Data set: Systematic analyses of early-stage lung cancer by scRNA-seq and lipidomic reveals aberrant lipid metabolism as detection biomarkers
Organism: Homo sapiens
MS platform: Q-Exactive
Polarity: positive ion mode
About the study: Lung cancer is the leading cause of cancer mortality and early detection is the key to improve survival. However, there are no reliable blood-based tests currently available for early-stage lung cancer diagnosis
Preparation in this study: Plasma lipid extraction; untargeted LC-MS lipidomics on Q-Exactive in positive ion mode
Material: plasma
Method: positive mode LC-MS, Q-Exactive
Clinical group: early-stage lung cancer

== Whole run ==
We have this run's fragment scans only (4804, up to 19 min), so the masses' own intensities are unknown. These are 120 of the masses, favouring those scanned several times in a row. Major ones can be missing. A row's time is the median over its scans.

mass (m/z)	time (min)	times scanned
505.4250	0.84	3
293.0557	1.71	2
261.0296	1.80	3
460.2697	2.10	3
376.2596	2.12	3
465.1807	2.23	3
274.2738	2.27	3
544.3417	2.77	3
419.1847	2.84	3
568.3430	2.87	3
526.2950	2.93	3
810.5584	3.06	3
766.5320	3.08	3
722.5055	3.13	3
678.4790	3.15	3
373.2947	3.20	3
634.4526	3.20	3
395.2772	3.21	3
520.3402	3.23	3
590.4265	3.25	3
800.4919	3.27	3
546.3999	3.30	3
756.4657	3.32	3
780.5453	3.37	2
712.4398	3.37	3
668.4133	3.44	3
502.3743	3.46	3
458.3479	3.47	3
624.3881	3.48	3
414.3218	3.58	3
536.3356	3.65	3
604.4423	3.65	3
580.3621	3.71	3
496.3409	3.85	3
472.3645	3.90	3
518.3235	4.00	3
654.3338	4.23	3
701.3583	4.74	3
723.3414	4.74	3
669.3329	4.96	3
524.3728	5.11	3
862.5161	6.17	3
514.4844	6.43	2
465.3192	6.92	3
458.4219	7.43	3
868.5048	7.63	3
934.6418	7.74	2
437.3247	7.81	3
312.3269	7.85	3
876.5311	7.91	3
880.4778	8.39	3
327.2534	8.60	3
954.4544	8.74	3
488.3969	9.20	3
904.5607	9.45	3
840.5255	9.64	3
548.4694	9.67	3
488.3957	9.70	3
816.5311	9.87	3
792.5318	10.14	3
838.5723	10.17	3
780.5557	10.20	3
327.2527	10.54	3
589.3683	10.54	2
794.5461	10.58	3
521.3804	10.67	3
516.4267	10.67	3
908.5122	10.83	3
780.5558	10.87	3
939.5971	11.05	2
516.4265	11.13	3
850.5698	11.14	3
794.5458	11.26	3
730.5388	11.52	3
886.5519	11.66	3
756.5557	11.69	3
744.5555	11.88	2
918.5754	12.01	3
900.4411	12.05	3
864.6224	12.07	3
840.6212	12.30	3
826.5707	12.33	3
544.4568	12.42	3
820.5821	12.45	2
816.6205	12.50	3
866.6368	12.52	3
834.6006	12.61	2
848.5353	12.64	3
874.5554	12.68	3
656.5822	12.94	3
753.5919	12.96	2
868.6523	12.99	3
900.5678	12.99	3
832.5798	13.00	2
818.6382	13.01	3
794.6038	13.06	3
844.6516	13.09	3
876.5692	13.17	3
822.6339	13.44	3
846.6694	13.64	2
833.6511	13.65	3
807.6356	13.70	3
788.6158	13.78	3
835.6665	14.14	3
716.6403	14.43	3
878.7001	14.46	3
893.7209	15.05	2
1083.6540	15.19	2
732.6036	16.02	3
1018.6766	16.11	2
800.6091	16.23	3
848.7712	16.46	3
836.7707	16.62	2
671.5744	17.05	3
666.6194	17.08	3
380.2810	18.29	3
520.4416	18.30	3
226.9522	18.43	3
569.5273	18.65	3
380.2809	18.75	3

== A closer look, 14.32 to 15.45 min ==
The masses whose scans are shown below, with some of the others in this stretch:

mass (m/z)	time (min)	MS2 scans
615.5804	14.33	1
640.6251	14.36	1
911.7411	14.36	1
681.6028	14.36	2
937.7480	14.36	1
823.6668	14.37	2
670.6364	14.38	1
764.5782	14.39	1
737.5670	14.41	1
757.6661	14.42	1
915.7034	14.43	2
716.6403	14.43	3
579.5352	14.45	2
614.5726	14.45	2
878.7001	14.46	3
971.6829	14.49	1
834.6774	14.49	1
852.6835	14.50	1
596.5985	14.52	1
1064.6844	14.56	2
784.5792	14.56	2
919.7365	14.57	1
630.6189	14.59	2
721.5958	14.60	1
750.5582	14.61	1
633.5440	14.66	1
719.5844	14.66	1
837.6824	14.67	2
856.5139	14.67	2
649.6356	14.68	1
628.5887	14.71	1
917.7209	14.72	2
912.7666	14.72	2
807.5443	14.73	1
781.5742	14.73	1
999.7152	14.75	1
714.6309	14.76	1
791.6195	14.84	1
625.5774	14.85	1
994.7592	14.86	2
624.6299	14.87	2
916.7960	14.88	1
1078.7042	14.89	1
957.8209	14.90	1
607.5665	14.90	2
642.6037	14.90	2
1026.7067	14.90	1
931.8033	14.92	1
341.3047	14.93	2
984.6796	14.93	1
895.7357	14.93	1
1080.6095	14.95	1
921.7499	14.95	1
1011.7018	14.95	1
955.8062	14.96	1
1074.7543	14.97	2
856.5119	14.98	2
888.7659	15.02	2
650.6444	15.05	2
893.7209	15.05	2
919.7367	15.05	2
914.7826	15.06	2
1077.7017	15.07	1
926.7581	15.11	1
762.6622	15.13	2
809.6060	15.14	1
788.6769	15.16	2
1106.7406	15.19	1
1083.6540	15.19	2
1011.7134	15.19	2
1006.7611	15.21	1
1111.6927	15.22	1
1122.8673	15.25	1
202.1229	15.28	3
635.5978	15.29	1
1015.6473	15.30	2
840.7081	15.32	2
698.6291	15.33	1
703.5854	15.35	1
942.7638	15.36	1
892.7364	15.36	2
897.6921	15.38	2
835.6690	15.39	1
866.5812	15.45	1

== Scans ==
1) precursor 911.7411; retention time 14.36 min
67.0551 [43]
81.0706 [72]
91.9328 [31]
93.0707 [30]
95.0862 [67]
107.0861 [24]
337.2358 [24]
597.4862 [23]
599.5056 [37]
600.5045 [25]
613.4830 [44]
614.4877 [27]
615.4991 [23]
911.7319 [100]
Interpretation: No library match. No confident formula. Small ions: 107.0861 C8H11+, 95.0862 C7H11+, 93.0707 C7H9+, 81.0706 C6H9+, 67.0551 C5H7+.

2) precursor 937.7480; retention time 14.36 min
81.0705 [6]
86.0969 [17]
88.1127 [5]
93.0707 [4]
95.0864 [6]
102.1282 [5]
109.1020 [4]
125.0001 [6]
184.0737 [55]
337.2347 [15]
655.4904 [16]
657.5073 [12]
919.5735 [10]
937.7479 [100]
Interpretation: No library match. No confident formula. Small ions: 109.1020 C8H13+, 102.1282 C6H16N+, 95.0864 C7H11+, 93.0707 C7H9+, 88.1127 C5H14N+, 86.0969 C5H12N+, 81.0705 C6H9+.

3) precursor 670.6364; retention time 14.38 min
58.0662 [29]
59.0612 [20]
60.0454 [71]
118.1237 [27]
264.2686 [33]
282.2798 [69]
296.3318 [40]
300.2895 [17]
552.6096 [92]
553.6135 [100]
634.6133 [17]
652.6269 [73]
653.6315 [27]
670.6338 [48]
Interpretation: Composition C41H84NO5+; not identified further. Confidence 0.95.
Annotated peaks:
- 58.0662 C3H8N+
- 60.0454 C2H6NO+
- 118.1237 C6H16NO+
- 264.2686 C18H34N+
- 282.2798 C18H36NO+
- 296.3318 C20H42N+
- 300.2895 C18H38NO2+
- 552.6096 C37H78NO+
- 634.6133 C41H80NO3+ (2 H2O lost)
- 652.6269 C41H82NO4+ (H2O lost)
- 670.6338 C41H84NO5+ (precursor)

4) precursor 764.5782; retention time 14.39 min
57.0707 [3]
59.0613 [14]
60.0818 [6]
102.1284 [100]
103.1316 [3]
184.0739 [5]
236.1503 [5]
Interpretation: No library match. No confident formula. Small ions: 102.1284 C6H16N+, 60.0818 C3H10N+, 59.0613 C2H7N2+.

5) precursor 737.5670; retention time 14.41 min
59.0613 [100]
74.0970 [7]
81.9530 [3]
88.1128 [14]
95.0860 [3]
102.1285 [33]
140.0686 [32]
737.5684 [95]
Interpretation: Ion formula probably C42H82KO7+. Another ion of the same compound would help confirm this. Much of the strong signal is not assigned to this ion.

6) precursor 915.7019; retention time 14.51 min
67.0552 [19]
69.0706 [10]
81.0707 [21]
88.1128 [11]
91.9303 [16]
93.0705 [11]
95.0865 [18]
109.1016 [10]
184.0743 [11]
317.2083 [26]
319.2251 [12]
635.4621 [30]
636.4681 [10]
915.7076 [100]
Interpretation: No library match. No confident formula. Small ions: 109.1016 C8H13+, 95.0865 C7H11+, 93.0705 C7H9+, 88.1128 C5H14N+, 81.0707 C6H9+, 69.0706 C5H9+, 67.0552 C5H7+.

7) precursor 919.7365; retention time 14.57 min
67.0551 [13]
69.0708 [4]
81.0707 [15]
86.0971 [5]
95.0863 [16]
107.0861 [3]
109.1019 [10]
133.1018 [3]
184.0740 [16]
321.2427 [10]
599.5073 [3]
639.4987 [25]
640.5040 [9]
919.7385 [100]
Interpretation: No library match. No confident formula. Small ions: 133.1018 C10H13+, 109.1019 C8H13+, 107.0861 C8H11+, 95.0863 C7H11+, 86.0971 C5H12N+, 81.0707 C6H9+, 69.0708 C5H9+, 67.0551 C5H7+.

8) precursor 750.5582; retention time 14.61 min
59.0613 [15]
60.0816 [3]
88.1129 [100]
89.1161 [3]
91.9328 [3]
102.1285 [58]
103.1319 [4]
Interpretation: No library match. No confident formula. Small ions: 102.1285 C6H16N+, 88.1129 C5H14N+, 59.0613 C2H7N2+.

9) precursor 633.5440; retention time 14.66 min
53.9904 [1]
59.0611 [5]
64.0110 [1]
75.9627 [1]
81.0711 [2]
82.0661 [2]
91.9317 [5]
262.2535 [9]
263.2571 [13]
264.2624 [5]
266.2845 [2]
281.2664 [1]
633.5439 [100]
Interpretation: Composition C38H74NaO5+; not identified further. Another ion of the same compound would help confirm this.

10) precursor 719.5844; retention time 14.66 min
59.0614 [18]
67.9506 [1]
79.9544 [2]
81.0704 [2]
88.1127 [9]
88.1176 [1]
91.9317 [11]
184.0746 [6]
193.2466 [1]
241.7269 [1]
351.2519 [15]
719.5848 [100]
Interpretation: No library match. No confident formula. Small ions: 88.1127 C5H14N+, 81.0704 C6H9+, 59.0614 C2H7N2+.

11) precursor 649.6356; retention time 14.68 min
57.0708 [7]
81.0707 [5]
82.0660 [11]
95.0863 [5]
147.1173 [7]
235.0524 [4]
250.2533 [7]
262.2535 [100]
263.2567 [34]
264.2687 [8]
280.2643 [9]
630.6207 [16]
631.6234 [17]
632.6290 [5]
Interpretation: Likely the lipid Cer 42:2;O2 (C42H81NO3, [M+H]+). What was isolated is the M+1 isotope of that ion. Confidence 0.82.

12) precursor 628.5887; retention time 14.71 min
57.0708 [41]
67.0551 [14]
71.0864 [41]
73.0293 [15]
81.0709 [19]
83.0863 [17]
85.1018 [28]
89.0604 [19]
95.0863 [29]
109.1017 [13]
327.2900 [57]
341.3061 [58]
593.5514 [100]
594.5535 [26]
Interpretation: Lipid: DG 17:0_18:0 (C38H74O5, [M+NH4]+). The spectrum gives chain length, not branching or attachment site.
Annotated peaks:
- 57.0708 C4H9+
- 67.0551 C5H7+
- 71.0864 C5H11+
- 73.0293 C3H5O2+
- 81.0709 C6H9+
- 83.0863 C6H11+
- 85.1018 C6H13+
- 95.0863 C7H11+
- 109.1017 C8H13+
- 327.2900 C20H39O3+
- 341.3061 C21H41O3+
- 593.5514 C38H73O4+ (H2O + NH3 lost)

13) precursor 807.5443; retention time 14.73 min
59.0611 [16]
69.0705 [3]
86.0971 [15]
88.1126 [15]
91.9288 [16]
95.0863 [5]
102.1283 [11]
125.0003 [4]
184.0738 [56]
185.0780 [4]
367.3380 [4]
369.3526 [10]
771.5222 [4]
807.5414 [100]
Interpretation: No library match. No confident formula. Small ions: 102.1283 C6H16N+, 95.0863 C7H11+, 88.1126 C5H14N+, 86.0971 C5H12N+, 69.0705 C5H9+, 59.0611 C2H7N2+.

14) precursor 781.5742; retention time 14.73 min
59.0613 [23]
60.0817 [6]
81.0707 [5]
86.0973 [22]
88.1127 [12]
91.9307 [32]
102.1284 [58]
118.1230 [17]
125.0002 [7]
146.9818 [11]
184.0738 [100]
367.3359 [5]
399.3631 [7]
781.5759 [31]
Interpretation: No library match. No confident formula. Small ions: 118.1230 C6H16NO+, 102.1284 C6H16N+, 88.1127 C5H14N+, 86.0973 C5H12N+, 81.0707 C6H9+, 60.0817 C3H10N+, 59.0613 C2H7N2+.

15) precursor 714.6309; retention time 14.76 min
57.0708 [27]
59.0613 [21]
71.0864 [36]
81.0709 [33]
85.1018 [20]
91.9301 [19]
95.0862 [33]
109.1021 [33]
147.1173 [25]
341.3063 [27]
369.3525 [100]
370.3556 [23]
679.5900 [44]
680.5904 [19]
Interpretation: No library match. No confident formula. Small ions: 147.1173 C11H15+, 109.1021 C8H13+, 95.0862 C7H11+, 85.1018 C6H13+, 81.0709 C6H9+, 71.0864 C5H11+, 59.0613 C2H7N2+, 57.0708 C4H9+.

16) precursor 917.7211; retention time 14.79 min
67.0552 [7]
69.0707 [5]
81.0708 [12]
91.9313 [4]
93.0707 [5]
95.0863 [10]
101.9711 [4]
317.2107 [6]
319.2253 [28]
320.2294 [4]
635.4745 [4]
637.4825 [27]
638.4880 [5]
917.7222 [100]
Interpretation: Ion formula probably C57H98NaO7+.
Annotated peaks:
- 67.0552 C5H7+
- 69.0707 C5H9+
- 81.0708 C6H9+
- 93.0707 C7H9+
- 95.0863 C7H11+
- 319.2253 C18H32NaO3+
- 635.4745 C41H63O5+
- 917.7222 C57H98NaO7+ (precursor)

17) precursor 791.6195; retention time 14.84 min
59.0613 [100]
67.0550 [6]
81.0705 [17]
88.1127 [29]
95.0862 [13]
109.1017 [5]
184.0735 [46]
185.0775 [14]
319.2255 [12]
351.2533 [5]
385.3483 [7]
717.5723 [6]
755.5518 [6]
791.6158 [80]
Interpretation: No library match. No confident formula. Small ions: 109.1017 C8H13+, 95.0862 C7H11+, 88.1127 C5H14N+, 81.0705 C6H9+, 67.0550 C5H7+, 59.0613 C2H7N2+.

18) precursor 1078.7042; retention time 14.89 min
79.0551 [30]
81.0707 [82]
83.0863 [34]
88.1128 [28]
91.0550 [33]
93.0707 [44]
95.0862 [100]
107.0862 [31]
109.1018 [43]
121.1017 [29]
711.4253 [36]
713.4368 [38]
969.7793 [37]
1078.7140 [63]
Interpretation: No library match. No confident formula. Small ions: 121.1017 C9H13+, 109.1018 C8H13+, 107.0862 C8H11+, 95.0862 C7H11+, 93.0707 C7H9+, 91.0550 C7H7+, 88.1128 C5H14N+, 83.0863 C6H11+, 81.0707 C6H9+, 79.0551 C6H7+. Often a marker: 91.0550 (benzyl or tropylium); isomers are possible.

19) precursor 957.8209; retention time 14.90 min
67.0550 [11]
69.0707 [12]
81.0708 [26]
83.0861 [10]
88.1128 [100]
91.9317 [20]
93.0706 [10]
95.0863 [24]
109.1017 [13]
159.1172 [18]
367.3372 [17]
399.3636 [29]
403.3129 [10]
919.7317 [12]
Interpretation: Ion formula probably C59H109N2O7+. Another ion of the same compound would help confirm this. Confidence 0.82.
Annotated peaks:
- 67.0550 C5H7+
- 69.0707 C5H9+
- 81.0708 C6H9+
- 83.0861 C6H11+
- 88.1128 C5H14N+
- 93.0706 C7H9+
- 95.0863 C7H11+
- 109.1017 C8H13+
- 159.1172 C12H15+
- 367.3372 C27H43+
- 399.3636 C28H47O+
- 403.3129 C28H39N2+

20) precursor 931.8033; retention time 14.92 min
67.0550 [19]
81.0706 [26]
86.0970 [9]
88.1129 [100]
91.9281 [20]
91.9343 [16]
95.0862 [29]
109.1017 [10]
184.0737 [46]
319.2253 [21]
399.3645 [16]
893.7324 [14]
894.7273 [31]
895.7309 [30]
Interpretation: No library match. No confident formula. Small ions: 109.1017 C8H13+, 95.0862 C7H11+, 88.1129 C5H14N+, 86.0970 C5H12N+, 81.0706 C6H9+, 67.0550 C5H7+.

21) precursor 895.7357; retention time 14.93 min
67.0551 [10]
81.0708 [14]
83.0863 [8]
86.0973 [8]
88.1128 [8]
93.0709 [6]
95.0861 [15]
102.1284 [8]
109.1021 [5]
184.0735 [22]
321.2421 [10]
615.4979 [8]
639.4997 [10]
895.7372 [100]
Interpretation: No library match. No confident formula. Small ions: 109.1021 C8H13+, 102.1284 C6H16N+, 95.0861 C7H11+, 93.0709 C7H9+, 88.1128 C5H14N+, 86.0973 C5H12N+, 83.0863 C6H11+, 81.0708 C6H9+, 67.0551 C5H7+.

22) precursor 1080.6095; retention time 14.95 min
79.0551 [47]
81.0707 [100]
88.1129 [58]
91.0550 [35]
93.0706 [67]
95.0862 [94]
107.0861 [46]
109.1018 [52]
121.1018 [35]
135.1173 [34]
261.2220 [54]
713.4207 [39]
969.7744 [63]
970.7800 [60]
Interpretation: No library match. No confident formula. Small ions: 135.1173 C10H15+, 121.1018 C9H13+, 109.1018 C8H13+, 107.0861 C8H11+, 95.0862 C7H11+, 93.0706 C7H9+, 91.0550 C7H7+, 88.1129 C5H14N+, 81.0707 C6H9+, 79.0551 C6H7+. Often a marker: 91.0550 (benzyl or tropylium); isomers are possible.

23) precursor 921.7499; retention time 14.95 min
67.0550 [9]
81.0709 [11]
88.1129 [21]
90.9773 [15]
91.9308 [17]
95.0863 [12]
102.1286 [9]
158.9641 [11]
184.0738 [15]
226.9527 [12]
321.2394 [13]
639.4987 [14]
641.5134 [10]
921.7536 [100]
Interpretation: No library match. No confident formula. Small ions: 102.1286 C6H16N+, 95.0863 C7H11+, 88.1129 C5H14N+, 81.0709 C6H9+, 67.0550 C5H7+.

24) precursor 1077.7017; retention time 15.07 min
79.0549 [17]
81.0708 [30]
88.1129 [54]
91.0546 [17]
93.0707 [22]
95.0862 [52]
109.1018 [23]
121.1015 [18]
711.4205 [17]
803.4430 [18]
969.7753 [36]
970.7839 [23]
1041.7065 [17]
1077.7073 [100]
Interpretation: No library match. No confident formula. Small ions: 121.1015 C9H13+, 109.1018 C8H13+, 95.0862 C7H11+, 93.0707 C7H9+, 91.0546 C7H7+, 88.1129 C5H14N+, 81.0708 C6H9+, 79.0549 C6H7+. Often a marker: 91.0546 (benzyl or tropylium); isomers are possible.

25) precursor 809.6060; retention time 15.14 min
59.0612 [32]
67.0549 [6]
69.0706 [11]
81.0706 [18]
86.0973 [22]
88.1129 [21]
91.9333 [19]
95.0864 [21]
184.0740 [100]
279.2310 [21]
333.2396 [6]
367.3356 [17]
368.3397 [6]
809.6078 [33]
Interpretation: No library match. No confident formula. Small ions: 95.0864 C7H11+, 88.1129 C5H14N+, 86.0973 C5H12N+, 81.0706 C6H9+, 69.0706 C5H9+, 67.0549 C5H7+, 59.0612 C2H7N2+.

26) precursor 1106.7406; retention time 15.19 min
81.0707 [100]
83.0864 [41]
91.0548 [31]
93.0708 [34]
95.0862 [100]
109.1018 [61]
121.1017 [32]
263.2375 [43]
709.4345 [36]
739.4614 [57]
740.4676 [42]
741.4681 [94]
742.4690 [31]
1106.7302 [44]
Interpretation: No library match. No confident formula. Small ions: 121.1017 C9H13+, 109.1018 C8H13+, 95.0862 C7H11+, 93.0708 C7H9+, 91.0548 C7H7+, 83.0864 C6H11+, 81.0707 C6H9+. Often a marker: 91.0548 (benzyl or tropylium); isomers are possible.

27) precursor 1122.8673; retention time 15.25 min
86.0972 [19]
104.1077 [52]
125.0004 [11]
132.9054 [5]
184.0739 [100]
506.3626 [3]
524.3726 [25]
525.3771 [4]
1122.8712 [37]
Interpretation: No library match. No confident formula. Small ions: 104.1077 C5H14NO+, 86.0972 C5H12N+. Often a marker: 104.1077 (choline); isomers are possible.

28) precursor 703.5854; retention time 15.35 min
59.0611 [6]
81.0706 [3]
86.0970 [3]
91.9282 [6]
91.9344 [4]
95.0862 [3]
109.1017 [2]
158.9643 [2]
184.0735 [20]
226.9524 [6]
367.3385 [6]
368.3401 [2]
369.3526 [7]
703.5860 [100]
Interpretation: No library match. No confident formula. Small ions: 109.1017 C8H13+, 95.0862 C7H11+, 86.0970 C5H12N+, 81.0706 C6H9+, 59.0611 C2H7N2+.

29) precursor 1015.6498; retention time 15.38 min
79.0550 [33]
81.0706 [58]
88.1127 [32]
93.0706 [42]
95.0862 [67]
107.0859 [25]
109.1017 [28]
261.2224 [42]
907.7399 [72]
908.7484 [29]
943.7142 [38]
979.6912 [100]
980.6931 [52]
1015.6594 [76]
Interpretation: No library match. No confident formula. Small ions: 109.1017 C8H13+, 107.0859 C8H11+, 95.0862 C7H11+, 93.0706 C7H9+, 88.1127 C5H14N+, 81.0706 C6H9+, 79.0550 C6H7+.

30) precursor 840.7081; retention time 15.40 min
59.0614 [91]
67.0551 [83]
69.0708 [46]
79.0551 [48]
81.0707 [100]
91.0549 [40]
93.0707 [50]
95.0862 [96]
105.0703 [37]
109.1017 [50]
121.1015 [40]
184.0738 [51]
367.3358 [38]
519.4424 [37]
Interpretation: [M+NH4]+ of TG 50:6, C53H90O6 (rule-based lipid annotation).
Annotated peaks:
- 67.0551 C5H7+
- 69.0708 C5H9+
- 79.0551 C6H7+
- 81.0707 C6H9+
- 91.0549 C7H7+
- 93.0707 C7H9+
- 95.0862 C7H11+
- 105.0703 C8H9+
- 109.1017 C8H13+
- 121.1015 C9H13+
- 367.3358 C27H43+
- 519.4424 C33H59O4+

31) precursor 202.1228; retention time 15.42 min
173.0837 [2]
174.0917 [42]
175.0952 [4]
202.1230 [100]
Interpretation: [M+H]+ of C13H15NO; best candidate, uncertain: 6-ethoxy-2,4-dimethylquinoline, CCOc1ccc2nc(C)cc(C)c2c1. Confidence 0.66.
Annotated peaks:
- 174.0917 C11H12NO+ (C2H4 lost)
- 202.1230 C13H16NO+ (precursor)
Candidates for C13H15NO [M+H]+, with the chance of each:
- 0.66 6-ethoxy-2,4-dimethylquinoline, CCOc1ccc2nc(C)cc(C)c2c1
- 0.34 none of these

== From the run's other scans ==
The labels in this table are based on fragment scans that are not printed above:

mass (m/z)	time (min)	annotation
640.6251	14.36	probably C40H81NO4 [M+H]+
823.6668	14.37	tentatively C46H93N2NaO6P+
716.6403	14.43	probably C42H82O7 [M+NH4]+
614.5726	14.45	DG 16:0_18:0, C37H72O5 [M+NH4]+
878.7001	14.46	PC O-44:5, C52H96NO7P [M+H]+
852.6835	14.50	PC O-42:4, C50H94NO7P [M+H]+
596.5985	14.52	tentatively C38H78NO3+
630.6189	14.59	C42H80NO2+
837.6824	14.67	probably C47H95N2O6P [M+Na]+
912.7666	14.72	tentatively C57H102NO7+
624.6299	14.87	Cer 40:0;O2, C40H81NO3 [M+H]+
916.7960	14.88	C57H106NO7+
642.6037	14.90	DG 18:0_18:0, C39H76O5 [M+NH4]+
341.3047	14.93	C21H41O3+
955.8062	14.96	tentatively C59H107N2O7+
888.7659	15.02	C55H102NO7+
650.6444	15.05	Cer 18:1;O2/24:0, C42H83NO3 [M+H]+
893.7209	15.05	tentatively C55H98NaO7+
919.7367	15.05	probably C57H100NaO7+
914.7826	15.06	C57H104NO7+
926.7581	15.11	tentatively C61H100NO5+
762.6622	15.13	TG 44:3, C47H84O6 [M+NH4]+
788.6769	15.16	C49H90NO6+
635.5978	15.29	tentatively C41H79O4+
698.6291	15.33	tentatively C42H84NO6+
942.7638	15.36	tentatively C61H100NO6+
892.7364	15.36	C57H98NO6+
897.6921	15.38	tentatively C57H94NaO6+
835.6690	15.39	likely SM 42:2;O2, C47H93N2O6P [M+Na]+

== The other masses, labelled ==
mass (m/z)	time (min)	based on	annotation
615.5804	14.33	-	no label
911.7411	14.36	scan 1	no label
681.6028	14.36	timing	probably [M+H-H2O]+ of the molecule that gives 716.6403 (C42H82O7)
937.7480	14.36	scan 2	no label
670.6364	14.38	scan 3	C41H84NO5+
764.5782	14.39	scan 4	no label
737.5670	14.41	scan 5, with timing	probably [M+K]+ of the molecule that gives 716.6403 (C42H82O7)
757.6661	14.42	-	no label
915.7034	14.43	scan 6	no label
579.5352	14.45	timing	probably [M+H-H2O]+ of the molecule that gives 614.5726 (DG 16:0_18:0)
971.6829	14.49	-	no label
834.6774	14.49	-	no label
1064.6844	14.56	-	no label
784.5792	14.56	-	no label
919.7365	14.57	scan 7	no label
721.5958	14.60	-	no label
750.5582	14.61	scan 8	no label
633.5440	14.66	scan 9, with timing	probably [M+Na]+ of the molecule that gives 628.5887 (DG 17:0_18:0)
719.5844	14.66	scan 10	no label
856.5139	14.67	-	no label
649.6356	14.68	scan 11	perhaps an isotope peak of C42H82NO3+
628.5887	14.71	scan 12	DG 17:0_18:0, C38H74O5 [M+NH4]+
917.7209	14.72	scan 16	tentatively C57H98NaO7+
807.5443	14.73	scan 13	no label
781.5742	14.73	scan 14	no label
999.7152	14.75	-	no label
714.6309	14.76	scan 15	no label
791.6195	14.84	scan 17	no label
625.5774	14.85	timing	probably [M+H]+ of the molecule that gives 642.6037 (DG 18:0_18:0)
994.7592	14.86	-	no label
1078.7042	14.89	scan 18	no label
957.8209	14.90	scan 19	tentatively C59H109N2O7+
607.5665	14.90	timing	probably [M+H-H2O]+ of the molecule that gives 642.6037 (DG 18:0_18:0)
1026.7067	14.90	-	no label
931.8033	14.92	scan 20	no label
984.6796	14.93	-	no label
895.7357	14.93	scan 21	no label
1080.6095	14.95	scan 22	no label
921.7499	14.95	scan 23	no label
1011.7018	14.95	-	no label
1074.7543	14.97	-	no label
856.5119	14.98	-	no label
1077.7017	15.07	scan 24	no label
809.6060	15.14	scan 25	no label
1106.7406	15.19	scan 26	no label
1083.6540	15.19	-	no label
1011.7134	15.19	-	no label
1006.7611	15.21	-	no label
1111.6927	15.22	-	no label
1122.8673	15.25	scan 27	no label
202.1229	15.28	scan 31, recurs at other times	tentatively 6-ethoxy-2,4-dimethylquinoline, C13H15NO [M+H]+ (perhaps background, or a peak's tail)
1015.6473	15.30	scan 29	no label
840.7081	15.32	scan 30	TG 50:6, C53H90O6 [M+NH4]+
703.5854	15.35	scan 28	no label
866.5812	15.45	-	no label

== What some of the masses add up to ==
- At 14.43 min, 3 masses probably come from one molecule, C42H82O7: 716.6403 [M+NH4]+, 737.5670 [M+K]+ and 681.6028 [M+H-H2O]+.
- At 14.45 min, 2 masses probably come from one molecule, DG 16:0_18:0 (C37H72O5): 614.5726 [M+NH4]+ and 579.5352 [M+H-H2O]+.
- At 14.71 min, 2 masses probably come from one molecule, DG 17:0_18:0 (C38H74O5): 628.5887 [M+NH4]+ and 633.5440 [M+Na]+.
- At 14.90 min, 3 masses probably come from one molecule, DG 18:0_18:0 (C39H76O5): 642.6037 [M+NH4]+, 625.5774 [M+H]+ and 607.5665 [M+H-H2O]+.